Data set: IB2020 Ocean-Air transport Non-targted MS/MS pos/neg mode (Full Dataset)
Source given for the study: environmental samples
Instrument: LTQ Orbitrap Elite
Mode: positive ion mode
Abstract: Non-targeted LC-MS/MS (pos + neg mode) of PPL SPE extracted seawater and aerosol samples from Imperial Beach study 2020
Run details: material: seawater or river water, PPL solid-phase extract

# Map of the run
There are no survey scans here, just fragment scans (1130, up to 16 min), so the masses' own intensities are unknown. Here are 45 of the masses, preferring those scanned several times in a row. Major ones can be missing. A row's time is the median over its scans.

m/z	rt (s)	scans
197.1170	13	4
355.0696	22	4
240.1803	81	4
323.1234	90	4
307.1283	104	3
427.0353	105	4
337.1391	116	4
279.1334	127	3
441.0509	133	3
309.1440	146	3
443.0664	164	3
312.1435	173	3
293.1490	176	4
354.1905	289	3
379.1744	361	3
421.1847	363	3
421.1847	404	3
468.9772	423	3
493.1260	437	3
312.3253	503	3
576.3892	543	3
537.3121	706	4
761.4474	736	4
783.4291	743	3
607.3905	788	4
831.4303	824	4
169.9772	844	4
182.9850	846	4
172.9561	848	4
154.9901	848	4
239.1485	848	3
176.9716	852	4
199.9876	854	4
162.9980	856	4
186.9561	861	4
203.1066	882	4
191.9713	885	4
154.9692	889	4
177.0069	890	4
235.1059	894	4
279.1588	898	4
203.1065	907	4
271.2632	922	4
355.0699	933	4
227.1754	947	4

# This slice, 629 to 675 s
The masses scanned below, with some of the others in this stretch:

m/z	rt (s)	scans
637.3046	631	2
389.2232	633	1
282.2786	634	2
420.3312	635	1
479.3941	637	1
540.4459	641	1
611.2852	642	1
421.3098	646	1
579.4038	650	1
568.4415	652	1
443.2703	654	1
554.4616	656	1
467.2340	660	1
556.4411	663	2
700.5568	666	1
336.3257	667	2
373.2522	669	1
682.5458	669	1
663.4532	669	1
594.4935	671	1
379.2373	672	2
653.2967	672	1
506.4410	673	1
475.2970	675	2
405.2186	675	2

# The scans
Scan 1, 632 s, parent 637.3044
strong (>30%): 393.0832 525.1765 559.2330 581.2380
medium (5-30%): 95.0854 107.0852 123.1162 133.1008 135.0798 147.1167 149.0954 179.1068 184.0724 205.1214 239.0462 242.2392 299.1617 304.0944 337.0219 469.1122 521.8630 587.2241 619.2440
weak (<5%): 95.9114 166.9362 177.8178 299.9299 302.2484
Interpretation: [M+H]+ of C33H50O8P2; best candidate, uncertain: CC(C)(C)c1ccc(OP2(=O)OCC3(CO2)COP(=O)(Oc2ccc(C(C)(C)C)cc2C(C)(C)C)OC3)c(C(C)(C)C)c1. This scan alone may not settle the call.
Ranked candidates for C33H50O8P2 [M+H]+: CC(C)(C)c1ccc(OP2(=O)OCC3(CO2)COP(=O)(Oc2ccc(C(C)(C)C)cc2C(C)(C)C)OC3)c(C(C)(C)C)c1 60%; something else 40%
Peaks: m/z 581.2380 C29H43O8P2+ (C4H8 lost); m/z 559.2330 C30H41O6P2+; m/z 525.1765 C25H35O8P2+; m/z 393.0832 C15H23O8P2+; m/z 337.0219 C11H15O8P2+; m/z 299.1617 C19H23O3+; m/z 239.0462 C11H12O4P+; m/z 205.1214 C13H17O2+; m/z 149.0954 C10H13O+; m/z 147.1167 C11H15+; m/z 135.0798 C9H11O+; m/z 133.1008 C10H13+; m/z 123.1162 C9H15+; m/z 107.0852 C8H11+; m/z 95.0854 C7H11+

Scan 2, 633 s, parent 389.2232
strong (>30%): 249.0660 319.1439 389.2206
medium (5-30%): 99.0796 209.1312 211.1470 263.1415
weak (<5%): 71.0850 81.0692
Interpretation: Ranked ion formulas (unconfirmed): C23H34O3P+ 0.54. Assuming C23H34O3P+: fragment formulas: 319.1439 C18H24O3P+, 249.0660 C13H14O3P+, 211.1470 C16H19+, 209.1312 C16H17+.

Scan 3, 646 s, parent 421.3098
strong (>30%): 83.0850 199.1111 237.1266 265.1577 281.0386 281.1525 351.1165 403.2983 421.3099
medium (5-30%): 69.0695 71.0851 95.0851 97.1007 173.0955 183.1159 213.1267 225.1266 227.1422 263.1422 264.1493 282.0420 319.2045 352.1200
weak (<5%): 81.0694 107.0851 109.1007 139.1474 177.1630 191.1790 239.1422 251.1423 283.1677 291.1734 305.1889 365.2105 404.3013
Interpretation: Ion formula probably C29H41O2+. This scan alone may not settle the call.
Peaks: m/z 421.3099 C29H41O2+ precursor; m/z 403.2983 C29H39O+ (H2O lost); m/z 319.2045 C23H27O+; m/z 305.1889 C22H25O+; m/z 291.1734 C21H23O+; m/z 283.1677 C19H23O2+; m/z 281.1525 C19H21O2+; m/z 265.1577 C19H21O+; m/z 263.1422 C19H19O+; m/z 251.1423 C18H19O+; m/z 239.1422 C17H19O+; m/z 237.1266 C17H17O+; m/z 227.1422 C16H19O+; m/z 225.1266 C16H17O+; m/z 213.1267 C15H17O+; m/z 199.1111 C14H15O+; m/z 191.1790 C14H23+; m/z 183.1159 C14H15+; m/z 177.1630 C13H21+; m/z 173.0955 C12H13O+; m/z 139.1474 C10H19+; m/z 109.1007 C8H13+; m/z 107.0851 C8H11+; m/z 97.1007 C7H13+; m/z 95.0851 C7H11+; m/z 83.0850 C6H11+; m/z 81.0694 C6H9+; m/z 71.0851 C5H11+; m/z 69.0695 C5H9+

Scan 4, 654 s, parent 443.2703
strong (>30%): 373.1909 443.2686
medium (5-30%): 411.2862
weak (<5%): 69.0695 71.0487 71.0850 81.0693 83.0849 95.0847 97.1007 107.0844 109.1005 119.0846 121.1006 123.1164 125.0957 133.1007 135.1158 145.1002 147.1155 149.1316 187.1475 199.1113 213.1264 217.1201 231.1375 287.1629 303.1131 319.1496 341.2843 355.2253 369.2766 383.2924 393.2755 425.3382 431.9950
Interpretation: Ion formula probably C27H40O3P+.
Ranked candidates for C27H39O3P [M+H]+: CCC(C)(C)c1cc2c(c(C(C)(C)CC)c1)OP(=O)(O)c1cc(C(C)(C)CC)ccc1-2 10%; something else 90%
Peaks: m/z 443.2686 C27H40O3P+ precursor; m/z 373.1909 C22H30O3P+ (C5H10 lost); m/z 303.1131 C17H20O3P+; m/z 187.1475 C14H19+; m/z 149.1316 C11H17+; m/z 135.1158 C10H15+; m/z 123.1164 C9H15+; m/z 121.1006 C9H13+; m/z 119.0846 C9H11+; m/z 109.1005 C8H13+; m/z 107.0844 C8H11+; m/z 97.1007 C7H13+; m/z 95.0847 C7H11+; m/z 83.0849 C6H11+; m/z 71.0850 C5H11+; m/z 69.0695 C5H9+

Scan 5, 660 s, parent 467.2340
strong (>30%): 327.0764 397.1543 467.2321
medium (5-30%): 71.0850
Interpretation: Ion formula probably C28H36O4P+.
Peaks: m/z 467.2321 C28H36O4P+ precursor; m/z 397.1543 C23H26O4P+ (C5H10 lost); m/z 327.0764 C18H16O4P+; m/z 71.0850 C5H11+

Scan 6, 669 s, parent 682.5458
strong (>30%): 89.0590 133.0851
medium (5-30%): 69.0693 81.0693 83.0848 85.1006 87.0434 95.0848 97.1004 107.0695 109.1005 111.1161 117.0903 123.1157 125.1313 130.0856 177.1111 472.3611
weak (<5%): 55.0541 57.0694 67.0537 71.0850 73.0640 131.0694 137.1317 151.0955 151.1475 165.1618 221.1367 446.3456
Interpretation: Tentatively CCCCCCCCC=CCCCCCCCCOCCOCCOCCOCCOCCOCCOCCOCCOCCO or a related isomer (C36H72O10, [M+NH4]+).
Peaks: m/z 125.1313 C9H17+; m/z 123.1157 C9H15+; m/z 117.0903 C6H13O2+; m/z 111.1161 C8H15+; m/z 109.1005 C8H13+; m/z 107.0695 C4H11O3+; m/z 97.1004 C7H13+; m/z 95.0848 C7H11+; m/z 87.0434 C4H7O2+; m/z 85.1006 C6H13+; m/z 83.0848 C6H11+; m/z 81.0693 C6H9+; m/z 73.0640 C4H9O+; m/z 71.0850 C5H11+; m/z 69.0693 C5H9+

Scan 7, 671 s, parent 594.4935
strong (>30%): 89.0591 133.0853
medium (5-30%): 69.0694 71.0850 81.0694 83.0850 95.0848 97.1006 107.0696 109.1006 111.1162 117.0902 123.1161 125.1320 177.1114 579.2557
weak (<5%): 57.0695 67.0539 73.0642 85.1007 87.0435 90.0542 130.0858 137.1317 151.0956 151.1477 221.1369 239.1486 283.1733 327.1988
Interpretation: Tentatively CCCCCCCCC=CCCCCCCCCOCCOCCOCCOCCOCCOCCOCCO or a related isomer (C32H64O8, [M+NH4]+).
Peaks: m/z 327.1988 C14H31O8+; m/z 125.1320 C9H17+; m/z 123.1161 C9H15+; m/z 117.0902 C6H13O2+; m/z 111.1162 C8H15+; m/z 109.1006 C8H13+; m/z 107.0696 C4H11O3+; m/z 97.1006 C7H13+; m/z 95.0848 C7H11+; m/z 85.1007 C6H13+; m/z 83.0850 C6H11+; m/z 81.0694 C6H9+; m/z 71.0850 C5H11+; m/z 69.0694 C5H9+

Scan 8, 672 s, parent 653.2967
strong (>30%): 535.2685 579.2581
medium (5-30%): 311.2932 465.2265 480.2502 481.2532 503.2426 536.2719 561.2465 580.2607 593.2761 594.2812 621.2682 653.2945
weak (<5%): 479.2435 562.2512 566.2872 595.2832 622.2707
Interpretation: Likely formula C37H40N4O7 ([M+H]+, ion C37H41N4O7+).
Ranked candidates for C37H40N4O7 [M+H]+: C=Cc1c2[nH]c(c1C)C=C1N=C(C(=C(O)C(=O)OC)C3=NC(=CC4=NC(=C2)C(C)=C4CC)C(C)=C3C(=O)OC)C(CCC(=O)OC)C1C 13%; something else 87%
Peaks: m/z 653.2945 C37H41N4O7+ precursor; m/z 621.2682 C36H37N4O6+ (CH4O lost); m/z 579.2581 C34H35N4O5+ (C3H6O2 lost); m/z 561.2465 C34H33N4O4+ (C3H8O3 lost); m/z 535.2685 C33H35N4O3+; m/z 480.2502 C32H34NO3+; m/z 465.2265 C29H29N4O2+

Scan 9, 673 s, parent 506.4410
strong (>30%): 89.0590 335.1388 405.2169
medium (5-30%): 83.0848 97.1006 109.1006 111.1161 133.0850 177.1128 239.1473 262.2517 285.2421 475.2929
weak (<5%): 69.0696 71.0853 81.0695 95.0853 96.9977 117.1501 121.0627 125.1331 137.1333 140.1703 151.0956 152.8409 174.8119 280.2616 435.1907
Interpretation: Ion formula probably C28H60NO6+. Another ion of the same compound would help confirm this. Some main peaks are unassigned, so the spectrum may be mixed.

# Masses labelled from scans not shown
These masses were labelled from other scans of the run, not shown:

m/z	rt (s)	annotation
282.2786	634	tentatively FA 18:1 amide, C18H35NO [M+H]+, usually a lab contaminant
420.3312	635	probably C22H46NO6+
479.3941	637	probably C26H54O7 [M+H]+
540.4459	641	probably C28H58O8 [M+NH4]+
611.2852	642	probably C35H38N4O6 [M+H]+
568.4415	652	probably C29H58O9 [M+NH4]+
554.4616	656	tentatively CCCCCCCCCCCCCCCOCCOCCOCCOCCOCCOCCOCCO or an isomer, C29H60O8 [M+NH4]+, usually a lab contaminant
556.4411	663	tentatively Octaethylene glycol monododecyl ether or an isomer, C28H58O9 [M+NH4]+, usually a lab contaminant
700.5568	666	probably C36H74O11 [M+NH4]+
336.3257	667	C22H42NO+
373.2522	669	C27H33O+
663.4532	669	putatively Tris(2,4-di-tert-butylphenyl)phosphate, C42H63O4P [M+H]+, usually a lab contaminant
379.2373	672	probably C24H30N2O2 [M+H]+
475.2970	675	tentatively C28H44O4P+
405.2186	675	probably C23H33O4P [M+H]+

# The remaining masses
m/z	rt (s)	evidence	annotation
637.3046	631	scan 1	tentatively CC(C)(C)c1ccc(OP2(=O)OCC3(CO2)COP(=O)(Oc2ccc(C(C)(C)C)cc2C(C)(C)C)OC3)c(C(C)(C)C)c1, C33H50O8P2 [M+H]+, usually a lab contaminant
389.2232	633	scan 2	unknown
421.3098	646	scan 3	tentatively C29H41O2+
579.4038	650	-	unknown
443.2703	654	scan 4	tentatively C27H40O3P+
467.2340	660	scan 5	tentatively C28H36O4P+
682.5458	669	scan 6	tentatively CCCCCCCCC=CCCCCCCCCOCCOCCOCCOCCOCCOCCOCCOCCOCCO or an isomer, C36H72O10 [M+NH4]+, usually a lab contaminant
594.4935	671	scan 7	tentatively CCCCCCCCC=CCCCCCCCCOCCOCCOCCOCCOCCOCCOCCO or an isomer, C32H64O8 [M+NH4]+, usually a lab contaminant
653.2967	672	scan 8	probably C37H40N4O7 [M+H]+
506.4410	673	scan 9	tentatively C28H60NO6+ (the spectrum may be mixed)